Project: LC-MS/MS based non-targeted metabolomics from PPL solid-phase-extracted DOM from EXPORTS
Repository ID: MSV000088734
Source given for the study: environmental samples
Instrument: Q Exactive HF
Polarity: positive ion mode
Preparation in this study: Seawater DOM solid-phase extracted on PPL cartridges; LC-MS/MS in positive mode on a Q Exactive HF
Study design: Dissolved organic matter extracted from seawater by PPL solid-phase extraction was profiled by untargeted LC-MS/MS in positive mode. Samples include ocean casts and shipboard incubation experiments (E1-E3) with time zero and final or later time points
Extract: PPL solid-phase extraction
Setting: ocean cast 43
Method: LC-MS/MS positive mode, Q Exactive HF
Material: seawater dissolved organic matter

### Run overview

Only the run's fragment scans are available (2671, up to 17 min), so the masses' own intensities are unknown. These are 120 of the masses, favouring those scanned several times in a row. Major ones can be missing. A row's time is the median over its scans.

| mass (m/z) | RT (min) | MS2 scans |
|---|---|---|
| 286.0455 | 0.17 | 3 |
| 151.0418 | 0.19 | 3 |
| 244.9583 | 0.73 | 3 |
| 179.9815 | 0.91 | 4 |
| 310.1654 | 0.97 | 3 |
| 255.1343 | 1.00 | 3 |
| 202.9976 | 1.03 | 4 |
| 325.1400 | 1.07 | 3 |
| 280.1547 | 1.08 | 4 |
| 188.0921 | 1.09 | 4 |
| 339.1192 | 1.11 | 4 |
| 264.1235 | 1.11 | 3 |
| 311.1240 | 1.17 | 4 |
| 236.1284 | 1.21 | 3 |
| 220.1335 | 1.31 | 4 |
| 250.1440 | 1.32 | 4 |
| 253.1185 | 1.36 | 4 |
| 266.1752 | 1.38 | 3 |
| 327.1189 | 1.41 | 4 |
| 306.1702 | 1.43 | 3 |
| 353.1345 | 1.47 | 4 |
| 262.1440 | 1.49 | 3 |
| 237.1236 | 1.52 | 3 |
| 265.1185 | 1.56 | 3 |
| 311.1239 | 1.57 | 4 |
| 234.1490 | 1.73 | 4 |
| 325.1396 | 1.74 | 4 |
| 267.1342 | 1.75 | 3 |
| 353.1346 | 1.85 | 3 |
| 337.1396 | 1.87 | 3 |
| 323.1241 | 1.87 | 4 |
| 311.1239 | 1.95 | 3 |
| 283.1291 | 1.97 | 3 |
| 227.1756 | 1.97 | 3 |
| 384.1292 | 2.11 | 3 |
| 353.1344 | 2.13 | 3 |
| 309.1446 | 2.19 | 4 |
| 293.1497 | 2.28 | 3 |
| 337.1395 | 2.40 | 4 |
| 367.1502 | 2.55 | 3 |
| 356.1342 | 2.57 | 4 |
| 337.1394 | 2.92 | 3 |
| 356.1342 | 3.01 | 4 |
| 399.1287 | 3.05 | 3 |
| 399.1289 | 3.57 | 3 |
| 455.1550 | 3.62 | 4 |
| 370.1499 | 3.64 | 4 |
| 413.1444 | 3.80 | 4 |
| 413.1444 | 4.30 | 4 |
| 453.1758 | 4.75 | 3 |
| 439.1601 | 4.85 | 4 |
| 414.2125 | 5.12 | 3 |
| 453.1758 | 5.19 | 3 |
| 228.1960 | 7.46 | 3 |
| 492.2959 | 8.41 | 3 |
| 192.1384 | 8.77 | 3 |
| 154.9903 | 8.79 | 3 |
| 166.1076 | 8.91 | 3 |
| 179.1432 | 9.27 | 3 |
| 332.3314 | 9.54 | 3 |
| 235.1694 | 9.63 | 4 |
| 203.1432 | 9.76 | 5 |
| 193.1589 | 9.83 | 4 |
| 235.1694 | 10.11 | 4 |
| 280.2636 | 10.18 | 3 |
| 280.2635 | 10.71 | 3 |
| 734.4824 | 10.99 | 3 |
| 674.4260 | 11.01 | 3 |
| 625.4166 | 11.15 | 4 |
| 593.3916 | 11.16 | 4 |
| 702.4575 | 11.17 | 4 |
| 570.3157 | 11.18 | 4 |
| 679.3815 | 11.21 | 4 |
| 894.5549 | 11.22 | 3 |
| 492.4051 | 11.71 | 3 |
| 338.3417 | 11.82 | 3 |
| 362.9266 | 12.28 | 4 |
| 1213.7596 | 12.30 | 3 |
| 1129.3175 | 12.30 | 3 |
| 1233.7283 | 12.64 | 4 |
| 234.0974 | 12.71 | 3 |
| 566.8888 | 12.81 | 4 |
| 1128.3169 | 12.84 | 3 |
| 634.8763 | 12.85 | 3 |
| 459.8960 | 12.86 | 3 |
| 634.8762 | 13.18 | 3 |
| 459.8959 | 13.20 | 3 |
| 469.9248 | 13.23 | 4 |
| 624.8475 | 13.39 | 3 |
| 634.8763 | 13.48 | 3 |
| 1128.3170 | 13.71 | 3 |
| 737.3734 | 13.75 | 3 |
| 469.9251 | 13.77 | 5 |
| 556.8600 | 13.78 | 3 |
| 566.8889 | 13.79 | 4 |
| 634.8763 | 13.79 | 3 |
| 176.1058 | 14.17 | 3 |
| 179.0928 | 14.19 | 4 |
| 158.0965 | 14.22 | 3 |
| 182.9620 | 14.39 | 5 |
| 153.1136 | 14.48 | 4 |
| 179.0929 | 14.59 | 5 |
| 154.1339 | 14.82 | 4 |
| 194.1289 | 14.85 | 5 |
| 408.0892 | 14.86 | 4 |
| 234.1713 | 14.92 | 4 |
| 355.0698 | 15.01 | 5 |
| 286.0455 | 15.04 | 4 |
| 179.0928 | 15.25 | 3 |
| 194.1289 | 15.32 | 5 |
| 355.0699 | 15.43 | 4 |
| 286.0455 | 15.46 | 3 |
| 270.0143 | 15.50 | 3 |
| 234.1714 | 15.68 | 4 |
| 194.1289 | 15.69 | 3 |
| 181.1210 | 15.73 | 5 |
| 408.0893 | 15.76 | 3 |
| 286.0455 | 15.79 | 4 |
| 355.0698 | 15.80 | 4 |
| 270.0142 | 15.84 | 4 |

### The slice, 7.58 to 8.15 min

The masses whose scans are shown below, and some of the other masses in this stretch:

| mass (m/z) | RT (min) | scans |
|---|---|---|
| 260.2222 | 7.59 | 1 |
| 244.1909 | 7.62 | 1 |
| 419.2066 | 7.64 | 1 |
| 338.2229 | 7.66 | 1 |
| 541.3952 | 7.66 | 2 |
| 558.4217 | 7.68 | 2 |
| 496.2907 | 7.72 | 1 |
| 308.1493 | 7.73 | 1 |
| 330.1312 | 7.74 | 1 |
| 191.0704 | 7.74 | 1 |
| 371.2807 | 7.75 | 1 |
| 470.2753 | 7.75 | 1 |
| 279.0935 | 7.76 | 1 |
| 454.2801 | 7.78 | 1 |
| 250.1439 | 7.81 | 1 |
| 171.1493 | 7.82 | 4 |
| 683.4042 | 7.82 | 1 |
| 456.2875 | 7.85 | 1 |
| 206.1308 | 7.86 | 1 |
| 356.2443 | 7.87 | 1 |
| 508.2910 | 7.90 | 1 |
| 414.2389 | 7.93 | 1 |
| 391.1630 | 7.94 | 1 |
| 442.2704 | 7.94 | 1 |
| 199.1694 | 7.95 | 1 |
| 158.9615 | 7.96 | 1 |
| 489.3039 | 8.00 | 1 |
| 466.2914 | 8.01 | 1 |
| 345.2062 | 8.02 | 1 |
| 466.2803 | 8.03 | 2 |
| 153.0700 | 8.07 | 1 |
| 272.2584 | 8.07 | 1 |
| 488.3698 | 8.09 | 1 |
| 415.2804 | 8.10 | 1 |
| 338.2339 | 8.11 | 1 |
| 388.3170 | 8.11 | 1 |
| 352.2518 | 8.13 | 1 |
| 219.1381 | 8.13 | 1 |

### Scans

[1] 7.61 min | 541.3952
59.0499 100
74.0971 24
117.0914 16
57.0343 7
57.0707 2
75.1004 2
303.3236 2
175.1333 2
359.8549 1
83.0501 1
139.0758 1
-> Likely PPG (9), CC(O)COC(C)COC(C)COC(C)COC(C)COC(C)COC(C)COC(C)COC(C)CO (C27H56O10, [M+H]+). Confidence 0.72. Class: Organooxygen compounds.
Structure candidates for C27H56O10 [M+H]+, most likely first: PPG (9), CC(O)COC(C)COC(C)COC(C)COC(C)COC(C)COC(C)COC(C)COC(C)CO (0.72); none of these (0.28)
Peaks: 57.0343 C3H5O+; 59.0499 C3H7O+; 117.0914 C6H13O2+

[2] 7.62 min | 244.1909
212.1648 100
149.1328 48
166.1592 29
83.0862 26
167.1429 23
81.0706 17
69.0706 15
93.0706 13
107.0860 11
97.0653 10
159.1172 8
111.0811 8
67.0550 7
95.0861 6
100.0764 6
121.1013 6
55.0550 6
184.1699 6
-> Likely formula C13H25NO3 ([M+H]+, ion C13H26NO3+). Confidence 0.98. Class: Fatty Acyls.
Peaks: 55.0550 C4H7+ (C9H19NO3 lost); 67.0550 C5H7+ (C8H19NO3 lost); 69.0706 C5H9+ (C8H17NO3 lost); 81.0706 C6H9+ (C7H17NO3 lost); 83.0862 C6H11+ (C7H15NO3 lost); 93.0706 C7H9+; 95.0861 C7H11+ (C6H15NO3 lost); 97.0653 C6H9O+ (C7H17NO2 lost); 100.0764 C5H10NO+ (C8H16O2 lost); 107.0860 C8H11+; 111.0811 C7H11O+ (C6H15NO2 lost); 121.1013 C9H13+; 149.1328 C11H17+; 159.1172 C12H15+; 166.1592 C11H20N+ (C2H6O3 lost); 167.1429 C11H19O+ (C2H7NO2 lost); 184.1699 C11H22NO+ (C2H4O2 lost); 212.1648 C12H22NO2+ (CH4O lost)

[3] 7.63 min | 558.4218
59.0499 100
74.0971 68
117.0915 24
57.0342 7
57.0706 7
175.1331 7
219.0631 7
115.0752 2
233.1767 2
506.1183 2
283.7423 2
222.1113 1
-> Comes out with scan 1, and the two masses fit one molecule, C27H56O10, as [M+H]+ there and [M+NH4]+ here. The ion is then C27H60NO10+.
Peaks: 57.0342 C3H5O+; 57.0706 C4H9+; 59.0499 C3H7O+; 117.0915 C6H13O2+; 175.1331 C9H19O3+

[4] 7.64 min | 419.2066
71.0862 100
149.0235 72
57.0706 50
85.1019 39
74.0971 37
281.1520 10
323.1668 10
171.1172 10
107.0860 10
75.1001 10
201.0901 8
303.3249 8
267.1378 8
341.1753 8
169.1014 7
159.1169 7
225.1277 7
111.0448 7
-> Likely formula C23H30O7 ([M+H]+, ion C23H31O7+). Confidence 0.71.
Peaks: 57.0706 C4H9+; 71.0862 C5H11+; 85.1019 C6H13+; 107.0860 C8H11+; 111.0448 C6H7O2+; 149.0235 C8H5O3+; 159.1169 C12H15+; 169.1014 C13H13+; 171.1172 C13H15+; 225.1277 C16H17O+ (C7H14O6 lost); 341.1753 C21H25O4+ (C2H6O3 lost)

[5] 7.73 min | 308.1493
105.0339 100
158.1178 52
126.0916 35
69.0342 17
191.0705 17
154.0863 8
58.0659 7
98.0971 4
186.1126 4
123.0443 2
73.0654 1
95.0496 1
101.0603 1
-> The ion is C16H22NO5+. Confidence 0.99. Class: Carboxylic acids and derivatives.
Peaks: 58.0659 C3H8N+; 69.0342 C4H5O+; 105.0339 C7H5O+; 126.0916 C7H12NO+ (C9H10O4 lost); 154.0863 C8H12NO2+ (C8H10O3 lost); 158.1178 C8H16NO2+ (C8H6O3 lost); 191.0705 C11H11O3+ (C5H11NO2 lost)

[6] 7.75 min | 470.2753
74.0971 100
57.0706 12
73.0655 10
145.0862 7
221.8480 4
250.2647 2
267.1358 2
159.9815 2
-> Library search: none. Tentative formulas, best first: C24H40NO8+ 0.67. If C24H40NO8+: assigned ions: 145.0862 C7H13O3+, 73.0655 C4H9O+, 57.0706 C4H9+.

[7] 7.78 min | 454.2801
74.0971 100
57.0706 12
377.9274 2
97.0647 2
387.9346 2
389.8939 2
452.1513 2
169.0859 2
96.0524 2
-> Tentative composition C24H40NO7+. Confidence 0.51.
Peaks: 57.0706 C4H9+; 74.0971 C4H12N+

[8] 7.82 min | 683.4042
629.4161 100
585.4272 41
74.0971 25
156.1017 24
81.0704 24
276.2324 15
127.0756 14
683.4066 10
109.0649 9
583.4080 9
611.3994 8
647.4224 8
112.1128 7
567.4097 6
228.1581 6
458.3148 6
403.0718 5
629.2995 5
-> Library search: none. No formula scored well. Fragments with one fitting formula: 127.0756 C7H11O2+, 112.1128 C7H14N+, 109.0649 C7H9O+, 81.0704 C6H9+, 74.0971 C4H12N+.

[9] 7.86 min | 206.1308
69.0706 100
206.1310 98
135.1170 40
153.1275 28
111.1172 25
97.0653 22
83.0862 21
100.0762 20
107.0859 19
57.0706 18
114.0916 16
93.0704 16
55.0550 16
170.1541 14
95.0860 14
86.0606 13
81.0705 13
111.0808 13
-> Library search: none. No formula scored well. Losses from the precursor: HCl to 170.1541. Fragments with one fitting formula: 170.1541 C10H20NO+, 153.1275 C10H17O+, 135.1170 C10H15+, 114.0916 C6H12NO+, 111.1172 C8H15+, 111.0808 C7H11O+, 107.0859 C8H11+, 100.0762 C5H10NO+, 97.0653 C6H9O+, 95.0860 C7H11+, 93.0704 C7H9+, 86.0606 C4H8NO+, 83.0862 C6H11+, 81.0705 C6H9+, 69.0706 C5H9+.

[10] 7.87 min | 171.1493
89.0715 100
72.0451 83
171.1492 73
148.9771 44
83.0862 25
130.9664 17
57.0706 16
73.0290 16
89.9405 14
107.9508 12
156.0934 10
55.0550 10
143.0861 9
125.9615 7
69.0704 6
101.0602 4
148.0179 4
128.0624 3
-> Likely formula C9H18N2O ([M+H]+, ion C9H19N2O+). Confidence 0.87.
Structure candidates for C9H18N2O [M+H]+, most likely first: 3-Cyclohexyl-1,1-dimethylurea, CN(C)C(=O)NC1CCCCC1 (0.49); none of these (0.51)
Peaks: 55.0550 C4H7+ (C5H12N2O lost); 57.0706 C4H9+ (C5H10N2O lost); 69.0704 C5H9+ (C4H10N2O lost); 72.0451 C3H6NO+ (C6H13N lost); 83.0862 C6H11+ (C3H8N2O lost); 89.0715 C3H9N2O+ (C6H10 lost); 171.1492 C9H19N2O+ precursor

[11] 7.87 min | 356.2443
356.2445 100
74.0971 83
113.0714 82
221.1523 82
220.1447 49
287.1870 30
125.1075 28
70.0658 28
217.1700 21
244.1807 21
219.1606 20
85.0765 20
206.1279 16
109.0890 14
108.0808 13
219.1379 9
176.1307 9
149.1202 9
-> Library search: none. No formula scored well. Fragments with one fitting formula: 125.1075 C7H13N2+, 113.0714 C5H9N2O+, 108.0808 C7H10N+, 85.0765 C4H9N2+, 74.0971 C4H12N+, 70.0658 C4H8N+. Often a marker: 70.0658 (proline immonium); isomers are possible.

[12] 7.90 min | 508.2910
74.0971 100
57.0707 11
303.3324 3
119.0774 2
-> Likely formula C27H41NO8 ([M+H]+, ion C27H42NO8+). This scan alone may not settle the call. Confidence 0.77.
Structure candidates for C27H41NO8 [M+H]+, most likely first: CCCCCC(=O)OC(Cc1ccc(OC(=O)C(C)C)c(OC(=O)C(C)C)c1)(NC(C)CC)C(=O)O (0.07); CCCC(=O)OC(Cc1ccc(OC(=O)C(C)CC)c(OC(=O)C(C)CC)c1)(NC(C)CC)C(=O)O (0.03); CCC(C)NC(Cc1ccc(OC(=O)C(C)C)c(OC(=O)C(C)C)c1)(OC(=O)CC(C)(C)C)C(=O)O (0.03); none of these (0.87)
Peaks: 57.0707 C4H9+; 74.0971 C4H12N+

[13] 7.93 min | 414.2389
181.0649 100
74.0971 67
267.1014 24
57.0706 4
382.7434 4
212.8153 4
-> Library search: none. Tentative formulas, best first: C23H32N3O4+ 0.81. Top candidate: [M+H]+ of C23H31N3O4. If C23H32N3O4+: assigned product ions: 181.0649 C13H9O+, 74.0971 C4H12N+, 57.0706 C4H9+.

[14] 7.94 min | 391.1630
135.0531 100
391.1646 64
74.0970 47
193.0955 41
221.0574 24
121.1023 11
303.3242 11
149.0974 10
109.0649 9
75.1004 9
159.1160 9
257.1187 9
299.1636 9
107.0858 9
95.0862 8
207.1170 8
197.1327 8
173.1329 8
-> Tentative composition C21H24N2NaO4+. Confidence 0.59.
Peaks: 74.0970 C4H12N+; 95.0862 C7H11+; 107.0858 C8H11+; 109.0649 C7H9O+; 121.1023 C9H13+; 135.0531 C5H8N2NaO+; 149.0974 C10H13O+; 173.1329 C13H17+; 193.0955 C8H14N2NaO2+ (C13H10O2 lost); 197.1327 C15H17+ (C6H7N2NaO4 lost); 207.1170 C16H15+ (C5H9N2NaO4 lost); 221.0574 C13H10NaO2+ (C8H14N2O2 lost); 257.1187 C16H17O3+ (C5H7N2NaO lost); 391.1646 C21H24N2NaO4+ precursor

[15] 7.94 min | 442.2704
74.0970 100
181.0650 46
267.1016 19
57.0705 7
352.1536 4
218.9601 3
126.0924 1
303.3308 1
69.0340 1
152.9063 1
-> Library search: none. Tentative formulas, best first: C25H36N3O4+ 0.84. Top candidate: [M+H]+ of C25H35N3O4. If C25H36N3O4+: assigned ions: 181.0650 C13H9O+, 74.0970 C4H12N+, 57.0705 C4H9+.

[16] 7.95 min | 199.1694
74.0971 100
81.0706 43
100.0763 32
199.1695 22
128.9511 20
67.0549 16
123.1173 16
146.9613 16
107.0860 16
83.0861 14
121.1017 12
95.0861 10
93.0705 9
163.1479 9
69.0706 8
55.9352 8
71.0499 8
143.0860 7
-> Likely formula C12H22O2 ([M+H]+, ion C12H23O2+).

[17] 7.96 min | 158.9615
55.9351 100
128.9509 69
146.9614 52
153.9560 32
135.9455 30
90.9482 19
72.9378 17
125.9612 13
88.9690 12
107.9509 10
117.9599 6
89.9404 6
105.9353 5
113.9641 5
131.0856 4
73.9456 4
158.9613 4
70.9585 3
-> Likely salt cluster ion. Confidence 0.80.

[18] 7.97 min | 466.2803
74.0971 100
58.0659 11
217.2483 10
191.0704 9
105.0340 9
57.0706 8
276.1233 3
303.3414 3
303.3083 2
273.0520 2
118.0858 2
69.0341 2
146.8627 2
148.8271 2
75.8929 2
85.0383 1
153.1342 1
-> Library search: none. Tentative formulas, best first: C25H40NO7+ 0.63. If C25H40NO7+: assigned ions: 191.0704 C11H11O3+, 105.0340 C7H5O+, 74.0971 C4H12N+, 58.0659 C3H8N+, 57.0706 C4H9+.

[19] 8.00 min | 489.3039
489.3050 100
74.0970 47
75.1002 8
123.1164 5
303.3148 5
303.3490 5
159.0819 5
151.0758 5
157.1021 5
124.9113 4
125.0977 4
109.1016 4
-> The ion is C23H46NaO9+. Another ion of the same compound would help confirm this.

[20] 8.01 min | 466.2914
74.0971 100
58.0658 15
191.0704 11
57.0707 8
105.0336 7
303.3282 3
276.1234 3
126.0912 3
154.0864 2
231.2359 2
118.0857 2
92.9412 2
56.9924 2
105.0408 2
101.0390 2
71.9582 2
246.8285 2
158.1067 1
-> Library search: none. Tentative formulas, best first: C24H40N3O6+ 0.17. Fragments with one fitting formula: 105.0336 C7H5O+, 74.0971 C4H12N+.

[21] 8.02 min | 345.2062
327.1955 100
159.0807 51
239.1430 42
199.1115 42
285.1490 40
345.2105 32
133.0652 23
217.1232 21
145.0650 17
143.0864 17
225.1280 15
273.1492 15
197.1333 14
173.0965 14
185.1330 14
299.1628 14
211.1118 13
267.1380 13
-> Likely formula C21H28O4 ([M+H]+, ion C21H29O4+). Confidence 0.71.
Structure candidates for C21H28O4 [M+H]+, most likely first: Methyl 15-hydroxy-7-oxodehydroabietate, COC(=O)C1(C)CCCC2(C)c3ccc(C(C)(C)O)cc3C(=O)CC12 (0.08); CC(C)c1cc2c(cc1C(=O)O)C1(C)CCCC(C)(C(=O)O)C1CC2 (0.07); CC12CCC3c4ccc(O)cc4CCC3C1C(CCC(=O)O)CC2O (0.04); CCC(C)(O)c1ccc2c(c1)C(=O)CC1C(C)(C(=O)O)CCCC21C (in silico) (0.03); none of these (0.78)
Peaks: 133.0652 C9H9O+; 143.0864 C11H11+; 145.0650 C10H9O+; 159.0807 C11H11O+ (C10H18O3 lost); 173.0965 C12H13O+ (C9H16O3 lost); 185.1330 C14H17+ (C7H12O4 lost); 197.1333 C15H17+ (C6H12O4 lost); 199.1115 C14H15O+ (C7H14O3 lost); 211.1118 C15H15O+ (C6H14O3 lost); 217.1232 C14H17O2+ (C7H12O2 lost); 225.1280 C16H17O+ (C5H12O3 lost); 239.1430 C17H19O+ (C4H10O3 lost); 267.1380 C18H19O2+; 273.1492 C17H21O3+ (C4H8O lost); 285.1490 C18H21O3+ (C3H8O lost); 345.2105 C21H29O4+ precursor

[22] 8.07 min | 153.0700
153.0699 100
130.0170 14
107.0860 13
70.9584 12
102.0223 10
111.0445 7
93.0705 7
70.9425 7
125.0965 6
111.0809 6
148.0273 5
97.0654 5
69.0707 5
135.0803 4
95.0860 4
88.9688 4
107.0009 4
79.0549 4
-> The ion is C12H9+. Possibly formed in the source.

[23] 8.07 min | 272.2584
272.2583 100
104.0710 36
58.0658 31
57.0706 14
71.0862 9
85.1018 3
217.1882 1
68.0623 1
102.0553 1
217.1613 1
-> [M+H]+ of C16H33NO2; probably 2-(Dodecyldimethylammonio)acetate, CCCCCCCCCCCC[N+](C)(C)CC(=O)[O-] or a near isomer. Confidence 0.82. Class: Carboxylic acids and derivatives.
Peaks: 57.0706 C4H9+; 58.0658 C3H8N+; 71.0862 C5H11+; 85.1018 C6H13+ (C10H21NO2 lost); 104.0710 C4H10NO2+ (C12H24 lost); 272.2583 C16H34NO2+ precursor

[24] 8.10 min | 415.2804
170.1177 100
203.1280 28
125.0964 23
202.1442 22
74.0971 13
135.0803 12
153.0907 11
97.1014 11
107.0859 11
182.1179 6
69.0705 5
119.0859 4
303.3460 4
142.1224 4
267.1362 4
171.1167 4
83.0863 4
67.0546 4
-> Tentative composition C21H39N2O6+. Confidence 0.68.
Structure candidates for C21H38N2O6 [M+H]+, most likely first: COC(=O)CCCCCCCC(=O)NCNC(=O)CCCCCCCC(=O)OC (in silico) (0.12); none of these (0.88)
Peaks: 69.0705 C5H9+; 74.0971 C4H12N+; 83.0863 C6H11+; 97.1014 C7H13+; 107.0859 C8H11+; 119.0859 C9H11+; 125.0964 C8H13O+; 135.0803 C9H11O+; 142.1224 C8H16NO+; 153.0907 C9H13O2+; 170.1177 C9H16NO2+; 171.1167 C13H15+; 182.1179 C10H16NO2+; 202.1442 C10H20NO3+; 203.1280 C10H19O4+

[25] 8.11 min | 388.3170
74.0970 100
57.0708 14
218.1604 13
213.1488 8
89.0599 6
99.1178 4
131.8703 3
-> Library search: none. No formula scored well. Fragments with one fitting formula: 89.0599 C4H9O2+, 74.0970 C4H12N+.

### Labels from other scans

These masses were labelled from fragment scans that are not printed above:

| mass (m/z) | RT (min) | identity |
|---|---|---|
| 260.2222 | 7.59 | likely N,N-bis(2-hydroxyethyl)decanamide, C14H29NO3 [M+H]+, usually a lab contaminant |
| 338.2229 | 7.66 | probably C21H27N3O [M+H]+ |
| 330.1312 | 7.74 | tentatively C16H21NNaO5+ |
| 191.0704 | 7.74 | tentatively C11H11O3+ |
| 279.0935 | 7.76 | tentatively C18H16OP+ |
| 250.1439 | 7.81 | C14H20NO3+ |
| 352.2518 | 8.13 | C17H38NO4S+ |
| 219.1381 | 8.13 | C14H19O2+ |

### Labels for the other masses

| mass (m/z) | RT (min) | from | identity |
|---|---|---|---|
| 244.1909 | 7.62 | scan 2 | probably C13H25NO3 [M+H]+ |
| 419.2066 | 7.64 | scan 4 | probably C23H30O7 [M+H]+ |
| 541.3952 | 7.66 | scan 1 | likely PPG (9), C27H56O10 [M+H]+, usually a lab contaminant |
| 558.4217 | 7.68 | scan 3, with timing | probably [M+NH4]+ of the molecule that gives 541.3952 (likely PPG (9)), usually a lab contaminant |
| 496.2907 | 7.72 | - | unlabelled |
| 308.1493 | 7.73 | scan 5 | C16H22NO5+ |
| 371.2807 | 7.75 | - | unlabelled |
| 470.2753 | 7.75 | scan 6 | unlabelled |
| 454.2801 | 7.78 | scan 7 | tentatively C24H40NO7+ |
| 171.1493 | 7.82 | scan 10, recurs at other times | probably C9H18N2O [M+H]+ (perhaps background, or a peak's tail) |
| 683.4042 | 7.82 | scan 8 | unlabelled |
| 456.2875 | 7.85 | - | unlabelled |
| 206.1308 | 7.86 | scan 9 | unlabelled |
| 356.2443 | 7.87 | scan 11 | unlabelled |
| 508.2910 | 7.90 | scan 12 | probably C27H41NO8 [M+H]+ |
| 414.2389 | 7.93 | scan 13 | unlabelled |
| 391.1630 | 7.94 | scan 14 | tentatively C21H24N2NaO4+ |
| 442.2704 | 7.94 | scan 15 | unlabelled |
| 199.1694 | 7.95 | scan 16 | probably C12H22O2 [M+H]+ |
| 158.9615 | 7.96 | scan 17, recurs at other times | probably a salt cluster ion (perhaps background, or a peak's tail) |
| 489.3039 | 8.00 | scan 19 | probably C23H46NaO9+ |
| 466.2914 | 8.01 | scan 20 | unlabelled |
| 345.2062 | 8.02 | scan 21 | probably C21H28O4 [M+H]+ |
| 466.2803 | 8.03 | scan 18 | unlabelled |
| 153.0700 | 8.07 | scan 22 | probably C12H9+ |
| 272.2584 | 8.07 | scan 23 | likely 2-(Dodecyldimethylammonio)acetate or an isomer, C16H33NO2 [M+H]+, usually a lab contaminant |
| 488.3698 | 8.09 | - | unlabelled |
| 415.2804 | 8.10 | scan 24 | tentatively C21H39N2O6+ |
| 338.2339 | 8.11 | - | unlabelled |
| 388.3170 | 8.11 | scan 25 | unlabelled |

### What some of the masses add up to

- At 7.66 min, 2 masses probably come from one molecule, likely PPG (9) (C27H56O10), usually a lab contaminant: 541.3952 [M+H]+ and 558.4217 [M+NH4]+.